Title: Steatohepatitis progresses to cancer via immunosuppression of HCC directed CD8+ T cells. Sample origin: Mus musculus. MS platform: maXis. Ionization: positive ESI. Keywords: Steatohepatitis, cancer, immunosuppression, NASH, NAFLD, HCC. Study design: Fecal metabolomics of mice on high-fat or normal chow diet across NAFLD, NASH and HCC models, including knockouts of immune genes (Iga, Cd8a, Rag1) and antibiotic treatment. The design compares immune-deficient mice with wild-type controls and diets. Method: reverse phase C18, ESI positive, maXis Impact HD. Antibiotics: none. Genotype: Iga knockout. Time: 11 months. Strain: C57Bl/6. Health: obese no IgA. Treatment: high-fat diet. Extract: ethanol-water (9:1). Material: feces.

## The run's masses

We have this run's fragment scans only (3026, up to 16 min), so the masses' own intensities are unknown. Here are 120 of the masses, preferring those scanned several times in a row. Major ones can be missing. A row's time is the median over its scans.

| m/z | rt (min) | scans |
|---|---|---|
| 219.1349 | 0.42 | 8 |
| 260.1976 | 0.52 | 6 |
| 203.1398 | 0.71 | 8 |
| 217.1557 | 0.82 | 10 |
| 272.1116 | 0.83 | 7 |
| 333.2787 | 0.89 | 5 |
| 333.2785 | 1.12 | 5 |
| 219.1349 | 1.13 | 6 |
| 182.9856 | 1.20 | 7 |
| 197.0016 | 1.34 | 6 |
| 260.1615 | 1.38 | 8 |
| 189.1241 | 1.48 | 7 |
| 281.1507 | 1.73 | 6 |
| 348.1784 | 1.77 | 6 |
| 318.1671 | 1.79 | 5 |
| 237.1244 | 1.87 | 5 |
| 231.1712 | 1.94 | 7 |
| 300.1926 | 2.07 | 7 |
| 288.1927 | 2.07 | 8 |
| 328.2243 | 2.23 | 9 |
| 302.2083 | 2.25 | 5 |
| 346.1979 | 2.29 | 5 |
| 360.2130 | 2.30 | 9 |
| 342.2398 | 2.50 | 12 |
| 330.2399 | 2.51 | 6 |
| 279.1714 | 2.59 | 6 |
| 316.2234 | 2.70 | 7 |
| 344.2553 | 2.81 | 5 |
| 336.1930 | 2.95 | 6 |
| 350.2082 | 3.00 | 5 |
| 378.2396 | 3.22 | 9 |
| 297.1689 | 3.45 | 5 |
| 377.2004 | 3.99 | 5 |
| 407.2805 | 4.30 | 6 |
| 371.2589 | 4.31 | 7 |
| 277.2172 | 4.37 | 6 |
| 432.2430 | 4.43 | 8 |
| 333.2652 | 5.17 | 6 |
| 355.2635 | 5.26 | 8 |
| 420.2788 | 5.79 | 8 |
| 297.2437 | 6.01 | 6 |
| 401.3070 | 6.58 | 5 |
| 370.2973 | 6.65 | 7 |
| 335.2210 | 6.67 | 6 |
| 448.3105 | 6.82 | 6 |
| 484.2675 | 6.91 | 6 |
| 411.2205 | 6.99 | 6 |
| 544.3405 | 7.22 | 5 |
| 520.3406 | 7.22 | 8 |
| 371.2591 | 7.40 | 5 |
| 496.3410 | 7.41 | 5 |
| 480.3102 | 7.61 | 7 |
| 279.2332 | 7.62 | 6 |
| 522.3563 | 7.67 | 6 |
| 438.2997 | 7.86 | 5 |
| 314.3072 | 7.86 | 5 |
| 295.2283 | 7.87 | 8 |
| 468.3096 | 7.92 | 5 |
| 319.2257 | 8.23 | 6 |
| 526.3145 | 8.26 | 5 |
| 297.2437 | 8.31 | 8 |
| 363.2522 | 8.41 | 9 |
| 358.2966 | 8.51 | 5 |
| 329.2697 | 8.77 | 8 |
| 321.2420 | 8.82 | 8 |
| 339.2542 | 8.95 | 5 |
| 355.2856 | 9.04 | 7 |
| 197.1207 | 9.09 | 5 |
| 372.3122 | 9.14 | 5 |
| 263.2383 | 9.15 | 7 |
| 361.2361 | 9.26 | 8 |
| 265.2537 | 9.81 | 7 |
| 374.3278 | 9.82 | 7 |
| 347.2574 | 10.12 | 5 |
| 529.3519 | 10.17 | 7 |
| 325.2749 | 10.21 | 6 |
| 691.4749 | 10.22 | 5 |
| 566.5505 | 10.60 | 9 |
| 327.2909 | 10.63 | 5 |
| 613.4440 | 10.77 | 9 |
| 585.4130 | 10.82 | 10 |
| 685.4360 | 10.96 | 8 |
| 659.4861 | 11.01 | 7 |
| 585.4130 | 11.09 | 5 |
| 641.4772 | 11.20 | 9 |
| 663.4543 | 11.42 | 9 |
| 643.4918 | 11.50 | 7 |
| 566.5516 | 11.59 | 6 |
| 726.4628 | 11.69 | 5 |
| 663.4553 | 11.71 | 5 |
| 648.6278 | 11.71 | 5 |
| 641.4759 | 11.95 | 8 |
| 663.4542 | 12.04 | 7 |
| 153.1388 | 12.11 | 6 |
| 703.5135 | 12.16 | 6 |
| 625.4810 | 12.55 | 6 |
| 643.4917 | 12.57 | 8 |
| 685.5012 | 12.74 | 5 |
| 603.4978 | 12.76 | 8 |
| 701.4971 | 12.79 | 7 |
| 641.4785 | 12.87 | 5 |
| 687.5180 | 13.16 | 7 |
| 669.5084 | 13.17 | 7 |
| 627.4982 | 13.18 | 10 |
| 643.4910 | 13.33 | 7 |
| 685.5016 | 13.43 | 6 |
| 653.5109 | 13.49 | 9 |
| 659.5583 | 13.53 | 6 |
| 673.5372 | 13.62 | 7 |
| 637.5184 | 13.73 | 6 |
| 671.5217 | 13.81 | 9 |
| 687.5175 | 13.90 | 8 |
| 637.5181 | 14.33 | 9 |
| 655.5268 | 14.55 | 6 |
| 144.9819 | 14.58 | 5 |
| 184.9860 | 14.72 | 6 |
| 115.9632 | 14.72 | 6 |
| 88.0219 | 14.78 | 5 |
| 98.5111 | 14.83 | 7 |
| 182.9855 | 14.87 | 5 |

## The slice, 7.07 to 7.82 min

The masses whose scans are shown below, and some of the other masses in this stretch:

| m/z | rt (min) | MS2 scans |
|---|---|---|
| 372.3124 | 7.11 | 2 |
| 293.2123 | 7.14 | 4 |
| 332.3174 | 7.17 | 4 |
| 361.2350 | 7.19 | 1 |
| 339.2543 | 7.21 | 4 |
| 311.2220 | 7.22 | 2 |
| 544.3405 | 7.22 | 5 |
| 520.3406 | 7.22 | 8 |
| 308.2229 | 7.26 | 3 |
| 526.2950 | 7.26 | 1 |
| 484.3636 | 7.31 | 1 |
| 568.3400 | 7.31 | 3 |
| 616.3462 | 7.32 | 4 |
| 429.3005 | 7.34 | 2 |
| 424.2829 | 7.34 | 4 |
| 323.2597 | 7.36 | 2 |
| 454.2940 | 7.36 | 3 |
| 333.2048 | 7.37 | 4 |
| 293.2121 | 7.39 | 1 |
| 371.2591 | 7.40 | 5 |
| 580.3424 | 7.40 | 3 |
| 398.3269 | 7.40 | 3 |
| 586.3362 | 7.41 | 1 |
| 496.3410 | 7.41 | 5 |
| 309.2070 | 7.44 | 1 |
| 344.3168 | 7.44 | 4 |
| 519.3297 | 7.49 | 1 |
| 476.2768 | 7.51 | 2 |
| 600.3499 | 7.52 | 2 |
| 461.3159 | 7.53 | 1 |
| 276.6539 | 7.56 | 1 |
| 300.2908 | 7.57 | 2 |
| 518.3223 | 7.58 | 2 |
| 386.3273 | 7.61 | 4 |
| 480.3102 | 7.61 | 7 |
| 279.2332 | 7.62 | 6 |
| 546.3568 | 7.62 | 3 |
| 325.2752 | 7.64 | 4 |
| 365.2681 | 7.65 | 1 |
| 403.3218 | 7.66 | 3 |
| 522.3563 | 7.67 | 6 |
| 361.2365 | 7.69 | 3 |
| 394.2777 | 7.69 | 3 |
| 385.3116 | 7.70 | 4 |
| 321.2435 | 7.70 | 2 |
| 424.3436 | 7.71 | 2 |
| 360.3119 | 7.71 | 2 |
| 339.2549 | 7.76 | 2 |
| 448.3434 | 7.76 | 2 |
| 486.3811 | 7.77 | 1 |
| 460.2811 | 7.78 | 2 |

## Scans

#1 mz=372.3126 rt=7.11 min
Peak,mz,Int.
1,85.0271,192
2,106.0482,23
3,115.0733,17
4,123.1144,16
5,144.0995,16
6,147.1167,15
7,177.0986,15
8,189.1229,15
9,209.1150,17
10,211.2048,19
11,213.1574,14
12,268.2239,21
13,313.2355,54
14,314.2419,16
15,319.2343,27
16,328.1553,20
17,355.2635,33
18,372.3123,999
Ion formula C21H42NO4+; adduct and structure open. This scan alone may not settle the call.

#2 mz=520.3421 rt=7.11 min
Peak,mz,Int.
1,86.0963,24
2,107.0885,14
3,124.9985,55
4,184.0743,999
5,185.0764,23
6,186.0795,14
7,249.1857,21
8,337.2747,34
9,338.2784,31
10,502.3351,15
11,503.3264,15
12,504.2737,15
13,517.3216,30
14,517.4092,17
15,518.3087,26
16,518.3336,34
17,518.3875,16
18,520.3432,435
Tentatively the lipid LPC 18:2 (C26H50NO7P, [M+H]+). This scan alone may not settle the call.

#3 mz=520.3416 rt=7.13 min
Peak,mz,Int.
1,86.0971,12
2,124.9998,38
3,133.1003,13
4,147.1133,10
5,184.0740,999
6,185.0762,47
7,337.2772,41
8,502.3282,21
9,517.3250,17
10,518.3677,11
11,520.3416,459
Probably LPC 18:2, C26H50NO7P, as [M+H]+.

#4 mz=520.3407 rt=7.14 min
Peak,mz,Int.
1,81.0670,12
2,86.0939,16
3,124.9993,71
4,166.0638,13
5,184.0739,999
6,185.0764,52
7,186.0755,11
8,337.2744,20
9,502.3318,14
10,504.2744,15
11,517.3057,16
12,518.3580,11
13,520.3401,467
C26H51NO7P+; most likely C26H50NO7P as [M+H]+. No structure assigned. Likely class: Glycerophospholipids.

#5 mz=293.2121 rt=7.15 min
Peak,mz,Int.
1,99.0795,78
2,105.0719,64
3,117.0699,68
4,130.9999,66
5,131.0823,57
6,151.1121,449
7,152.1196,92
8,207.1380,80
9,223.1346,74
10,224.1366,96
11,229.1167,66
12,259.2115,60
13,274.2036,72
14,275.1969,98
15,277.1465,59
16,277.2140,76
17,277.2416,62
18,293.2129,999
Ion formula C18H29O3+; adduct and structure open.

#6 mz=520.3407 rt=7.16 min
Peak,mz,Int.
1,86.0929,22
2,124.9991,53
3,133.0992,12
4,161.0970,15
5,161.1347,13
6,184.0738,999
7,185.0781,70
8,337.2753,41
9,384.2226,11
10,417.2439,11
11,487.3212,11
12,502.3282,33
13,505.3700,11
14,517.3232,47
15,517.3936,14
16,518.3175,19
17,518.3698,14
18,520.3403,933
Probably LPC 18:2, C26H50NO7P, as [M+H]+.

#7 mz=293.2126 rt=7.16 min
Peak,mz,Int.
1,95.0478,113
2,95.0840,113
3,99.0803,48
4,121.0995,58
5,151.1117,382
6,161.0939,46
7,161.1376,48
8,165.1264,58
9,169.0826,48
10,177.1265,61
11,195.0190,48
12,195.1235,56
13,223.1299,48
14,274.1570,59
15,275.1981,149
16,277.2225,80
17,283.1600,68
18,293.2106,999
Ion formula C18H29O3+; adduct and structure open.

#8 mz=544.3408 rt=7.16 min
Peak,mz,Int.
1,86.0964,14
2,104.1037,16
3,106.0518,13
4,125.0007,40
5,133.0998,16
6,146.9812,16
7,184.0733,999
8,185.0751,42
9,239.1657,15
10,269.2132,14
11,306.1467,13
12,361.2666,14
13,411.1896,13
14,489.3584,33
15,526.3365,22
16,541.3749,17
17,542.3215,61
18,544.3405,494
Tentatively the lipid LPC 20:4 (C28H50NO7P, [M+H]+).

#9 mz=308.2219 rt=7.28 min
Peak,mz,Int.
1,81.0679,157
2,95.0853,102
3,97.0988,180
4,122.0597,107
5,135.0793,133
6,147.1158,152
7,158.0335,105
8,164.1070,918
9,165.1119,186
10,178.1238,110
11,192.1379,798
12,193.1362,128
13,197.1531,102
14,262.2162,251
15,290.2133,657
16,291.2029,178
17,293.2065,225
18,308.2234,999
C18H30NO3+; most likely C18H29NO3 as [M+H]+. No structure assigned.
Candidates for C18H29NO3 [M+H]+, with the chance of each: 15% O=C(O)CC1(CN2CC3(CCCCC3)CC2=O)CCCCC1 | 3% 1-hydroxy-12-(5-hydroxy-6-methylpyridin-2-yl)dodecan-6-one, Cc1nc(CCCCCCC(=O)CCCCCO)ccc1O | 82% not listed

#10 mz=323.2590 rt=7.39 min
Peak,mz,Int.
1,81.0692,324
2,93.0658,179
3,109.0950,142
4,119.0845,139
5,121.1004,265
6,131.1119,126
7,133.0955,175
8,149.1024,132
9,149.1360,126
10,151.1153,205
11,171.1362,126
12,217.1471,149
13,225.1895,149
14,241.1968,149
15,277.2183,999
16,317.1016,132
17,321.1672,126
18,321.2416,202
Ion formula C20H35O3+; adduct and structure open.

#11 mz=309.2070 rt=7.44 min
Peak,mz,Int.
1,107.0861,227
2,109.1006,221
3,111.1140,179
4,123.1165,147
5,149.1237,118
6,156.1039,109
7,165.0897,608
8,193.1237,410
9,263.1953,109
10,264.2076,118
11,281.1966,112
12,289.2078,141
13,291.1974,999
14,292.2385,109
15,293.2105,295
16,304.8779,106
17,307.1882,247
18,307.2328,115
Ion formula C18H29O4+; adduct and structure open.

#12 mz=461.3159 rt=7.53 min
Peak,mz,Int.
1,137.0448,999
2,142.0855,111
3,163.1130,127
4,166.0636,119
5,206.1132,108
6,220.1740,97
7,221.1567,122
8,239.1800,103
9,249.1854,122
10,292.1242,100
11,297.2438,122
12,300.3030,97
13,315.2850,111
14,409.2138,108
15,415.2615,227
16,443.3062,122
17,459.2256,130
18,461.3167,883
Precursor loses H2O to 443.3062. Candidate ion formulas, none certain: C22H45N4O4S+, score 0.17. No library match.

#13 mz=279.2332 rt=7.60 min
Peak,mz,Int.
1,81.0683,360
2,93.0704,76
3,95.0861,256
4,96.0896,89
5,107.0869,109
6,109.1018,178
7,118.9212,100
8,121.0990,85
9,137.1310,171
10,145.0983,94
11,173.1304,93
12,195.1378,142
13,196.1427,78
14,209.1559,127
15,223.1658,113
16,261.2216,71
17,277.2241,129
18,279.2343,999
Precursor loses H2O to 261.2216. Small ions: 109.1018 C8H13+, 95.0861 C7H11+, 93.0704 C7H9+. No formula scored well. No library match.

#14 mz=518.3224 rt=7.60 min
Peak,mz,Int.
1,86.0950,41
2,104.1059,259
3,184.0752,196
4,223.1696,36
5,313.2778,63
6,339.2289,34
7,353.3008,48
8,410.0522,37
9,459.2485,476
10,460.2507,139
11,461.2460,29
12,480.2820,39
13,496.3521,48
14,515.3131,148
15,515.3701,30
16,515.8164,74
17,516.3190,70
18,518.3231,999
Precursor loses C3H9N to 459.2485. Probably LPC 16:0, C24H50NO7P, as [M+Na]+.

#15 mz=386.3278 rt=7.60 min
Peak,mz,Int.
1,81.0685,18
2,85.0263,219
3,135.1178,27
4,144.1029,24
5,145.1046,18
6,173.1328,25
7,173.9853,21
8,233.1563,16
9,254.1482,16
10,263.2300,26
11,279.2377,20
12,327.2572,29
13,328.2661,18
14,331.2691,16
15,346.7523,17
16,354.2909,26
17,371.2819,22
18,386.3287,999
Ion formula C22H44NO4+; adduct and structure open.

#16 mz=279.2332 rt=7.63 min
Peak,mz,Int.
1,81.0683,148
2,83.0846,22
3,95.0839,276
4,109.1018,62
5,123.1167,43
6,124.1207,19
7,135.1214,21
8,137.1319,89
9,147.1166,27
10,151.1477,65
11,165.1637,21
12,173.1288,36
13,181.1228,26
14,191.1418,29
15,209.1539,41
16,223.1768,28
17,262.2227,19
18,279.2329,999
Ion formula C18H31O2+; adduct and structure open. This scan alone may not settle the call.

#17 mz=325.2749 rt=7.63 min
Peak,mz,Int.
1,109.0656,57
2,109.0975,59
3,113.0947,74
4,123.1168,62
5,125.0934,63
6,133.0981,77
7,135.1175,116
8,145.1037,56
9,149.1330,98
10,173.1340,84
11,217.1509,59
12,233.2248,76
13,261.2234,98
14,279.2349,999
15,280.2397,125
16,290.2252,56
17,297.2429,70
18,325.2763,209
Ion formula C20H37O3+; adduct and structure open. This scan alone may not settle the call. Some main peaks are unassigned, so the spectrum may be mixed.

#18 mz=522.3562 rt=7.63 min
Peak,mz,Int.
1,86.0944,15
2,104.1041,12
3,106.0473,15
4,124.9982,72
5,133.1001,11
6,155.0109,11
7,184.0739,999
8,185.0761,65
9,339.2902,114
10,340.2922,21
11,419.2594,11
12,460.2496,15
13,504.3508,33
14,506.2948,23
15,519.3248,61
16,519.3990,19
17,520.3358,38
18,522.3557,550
Ion formula C26H53NO7P+; adduct and structure open. This scan alone may not settle the call.

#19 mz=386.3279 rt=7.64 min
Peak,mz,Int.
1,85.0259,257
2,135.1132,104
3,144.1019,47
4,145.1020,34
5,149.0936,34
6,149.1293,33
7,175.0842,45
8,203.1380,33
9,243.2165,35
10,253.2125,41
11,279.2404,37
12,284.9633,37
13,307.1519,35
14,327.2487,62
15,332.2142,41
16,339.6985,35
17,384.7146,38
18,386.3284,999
Ion formula probably C22H44NO4+. This scan alone may not settle the call.

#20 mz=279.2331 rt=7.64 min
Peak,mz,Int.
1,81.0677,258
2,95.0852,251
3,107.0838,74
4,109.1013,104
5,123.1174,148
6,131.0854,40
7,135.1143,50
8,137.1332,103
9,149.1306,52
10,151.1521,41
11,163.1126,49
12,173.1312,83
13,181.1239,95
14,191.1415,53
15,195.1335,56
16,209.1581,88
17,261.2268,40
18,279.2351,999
Small ions: 163.1126 C11H15O+, 137.1332 C10H17+, 123.1174 C9H15+, 109.1013 C8H13+, 95.0852 C7H11+. No formula scored well. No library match.

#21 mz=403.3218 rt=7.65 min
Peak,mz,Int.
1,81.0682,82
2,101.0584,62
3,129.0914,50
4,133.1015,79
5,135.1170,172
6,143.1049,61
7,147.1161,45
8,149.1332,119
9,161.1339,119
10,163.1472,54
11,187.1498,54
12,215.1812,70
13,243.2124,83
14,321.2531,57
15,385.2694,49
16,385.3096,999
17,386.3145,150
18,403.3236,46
Precursor loses H2O to 385.3096. Tentatively CCOC(=O)CCC(C)C1CCC2C3CC(O)C4CC(O)CCC4(C)C3CCC12C or a related isomer (C26H44O4, [M+H-H2O]+). Likely class: Steroids and steroid derivatives.
Candidates, with the chance of each: 28% CCOC(=O)CCC(C)C1CCC2C3CC(O)C4CC(O)CCC4(C)C3CCC12C as [M+H-H2O]+ | 16% CCOC(=O)CCC(C)C1CCC2C3CC=C4CC(O)CCC4(C)C3CCC12C as [M+H]+ | 12% CCOC(=O)CCC(C)C1CCC2C3C(O)CC4CC(O)CCC4(C)C3CCC12C as [M+H-H2O]+ | 6% CCOC(=O)CCC(C)C1CCC2C3CCC4CC(O)CCC4(C)C3CC(O)C12C as [M+H-H2O]+ | 38% not listed

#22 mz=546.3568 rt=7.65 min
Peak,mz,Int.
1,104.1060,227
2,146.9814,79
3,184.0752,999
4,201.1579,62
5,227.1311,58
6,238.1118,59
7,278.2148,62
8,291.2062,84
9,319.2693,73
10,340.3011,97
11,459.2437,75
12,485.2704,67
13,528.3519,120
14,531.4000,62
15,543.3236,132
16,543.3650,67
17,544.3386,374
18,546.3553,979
Tentatively the lipid LPC 20:3 (C28H52NO7P, [M+H]+).

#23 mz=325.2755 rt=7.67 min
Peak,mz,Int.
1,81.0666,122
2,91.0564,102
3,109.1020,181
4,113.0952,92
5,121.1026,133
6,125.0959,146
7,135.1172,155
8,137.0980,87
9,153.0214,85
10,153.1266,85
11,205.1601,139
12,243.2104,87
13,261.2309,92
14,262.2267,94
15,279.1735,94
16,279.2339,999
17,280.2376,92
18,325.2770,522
Precursor loses C2H6O to 279.2339. Small ions: 135.1172 C10H15+, 109.1020 C8H13+. Candidate ion formulas, none certain: C20H37O3+, score 0.59. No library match.

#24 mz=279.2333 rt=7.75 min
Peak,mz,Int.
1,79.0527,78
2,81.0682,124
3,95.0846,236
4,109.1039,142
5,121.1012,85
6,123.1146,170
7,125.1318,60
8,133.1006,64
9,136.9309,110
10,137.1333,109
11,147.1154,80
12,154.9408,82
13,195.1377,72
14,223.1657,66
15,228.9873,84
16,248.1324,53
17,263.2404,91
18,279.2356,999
Small ions: 137.1333 C10H17+, 121.1012 C9H13+. No formula scored well. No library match.

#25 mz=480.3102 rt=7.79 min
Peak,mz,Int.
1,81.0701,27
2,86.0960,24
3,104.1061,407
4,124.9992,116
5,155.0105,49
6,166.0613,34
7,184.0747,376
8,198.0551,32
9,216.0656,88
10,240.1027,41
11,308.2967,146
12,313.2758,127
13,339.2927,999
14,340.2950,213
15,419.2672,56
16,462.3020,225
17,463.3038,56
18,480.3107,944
Ion formula C23H47NO7P+; adduct and structure open.

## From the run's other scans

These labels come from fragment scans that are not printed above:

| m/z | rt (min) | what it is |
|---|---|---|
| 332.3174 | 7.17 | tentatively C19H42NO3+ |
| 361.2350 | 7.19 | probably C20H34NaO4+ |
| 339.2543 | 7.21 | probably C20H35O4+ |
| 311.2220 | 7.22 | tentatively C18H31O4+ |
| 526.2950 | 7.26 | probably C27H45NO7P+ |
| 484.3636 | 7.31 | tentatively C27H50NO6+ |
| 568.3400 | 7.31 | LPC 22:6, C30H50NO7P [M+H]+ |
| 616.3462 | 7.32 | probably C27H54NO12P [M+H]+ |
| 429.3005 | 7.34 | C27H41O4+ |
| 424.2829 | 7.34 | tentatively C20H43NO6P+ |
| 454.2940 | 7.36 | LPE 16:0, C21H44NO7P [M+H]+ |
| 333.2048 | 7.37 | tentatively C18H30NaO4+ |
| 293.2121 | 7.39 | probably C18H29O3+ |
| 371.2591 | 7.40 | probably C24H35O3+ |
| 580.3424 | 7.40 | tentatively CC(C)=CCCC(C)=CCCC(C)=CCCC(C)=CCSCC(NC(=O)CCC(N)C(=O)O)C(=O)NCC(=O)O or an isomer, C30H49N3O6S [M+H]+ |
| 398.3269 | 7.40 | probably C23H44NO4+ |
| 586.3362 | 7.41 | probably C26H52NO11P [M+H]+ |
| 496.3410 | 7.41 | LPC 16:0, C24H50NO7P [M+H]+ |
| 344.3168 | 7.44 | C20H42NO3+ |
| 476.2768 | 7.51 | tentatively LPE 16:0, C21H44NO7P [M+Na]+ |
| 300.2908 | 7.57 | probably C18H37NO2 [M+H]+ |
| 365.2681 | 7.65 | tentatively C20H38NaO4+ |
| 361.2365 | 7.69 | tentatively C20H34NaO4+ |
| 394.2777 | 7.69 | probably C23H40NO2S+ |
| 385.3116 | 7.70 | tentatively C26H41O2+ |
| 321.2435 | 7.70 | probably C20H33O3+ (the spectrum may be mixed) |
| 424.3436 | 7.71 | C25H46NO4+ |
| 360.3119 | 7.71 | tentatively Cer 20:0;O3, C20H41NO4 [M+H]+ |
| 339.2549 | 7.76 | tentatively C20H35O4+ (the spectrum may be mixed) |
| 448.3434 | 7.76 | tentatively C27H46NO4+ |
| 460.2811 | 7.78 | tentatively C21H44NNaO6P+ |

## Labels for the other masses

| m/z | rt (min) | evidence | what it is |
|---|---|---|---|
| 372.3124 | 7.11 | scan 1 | probably C21H42NO4+ |
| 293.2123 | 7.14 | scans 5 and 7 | probably C18H29O3+ |
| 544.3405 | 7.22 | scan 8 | tentatively LPC 20:4, C28H50NO7P [M+H]+ |
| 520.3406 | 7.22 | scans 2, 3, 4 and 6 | likely LPC 18:2, C26H50NO7P [M+H]+ |
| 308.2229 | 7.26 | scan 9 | probably C18H29NO3 [M+H]+ |
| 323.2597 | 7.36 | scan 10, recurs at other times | probably C20H35O3+ (perhaps background, or a peak's tail) |
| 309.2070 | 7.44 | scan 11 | probably C18H29O4+ |
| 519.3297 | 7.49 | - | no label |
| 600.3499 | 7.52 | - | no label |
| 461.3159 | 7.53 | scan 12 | no label |
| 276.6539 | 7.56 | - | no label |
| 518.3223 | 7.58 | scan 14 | likely LPC 16:0, C24H50NO7P [M+Na]+ |
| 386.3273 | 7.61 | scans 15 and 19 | probably C22H44NO4+ |
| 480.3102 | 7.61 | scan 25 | probably C23H47NO7P+ |
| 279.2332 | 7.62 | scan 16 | probably C18H31O2+ |
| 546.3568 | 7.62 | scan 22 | tentatively LPC 20:3, C28H52NO7P [M+H]+ |
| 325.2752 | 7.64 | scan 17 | probably C20H37O3+ (the spectrum may be mixed) |
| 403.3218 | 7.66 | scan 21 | tentatively CCOC(=O)CCC(C)C1CCC2C3CC(O)C4CC(O)CCC4(C)C3CCC12C or an isomer, C26H44O4 [M+H-H2O]+ |
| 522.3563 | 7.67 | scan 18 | probably C26H53NO7P+ |
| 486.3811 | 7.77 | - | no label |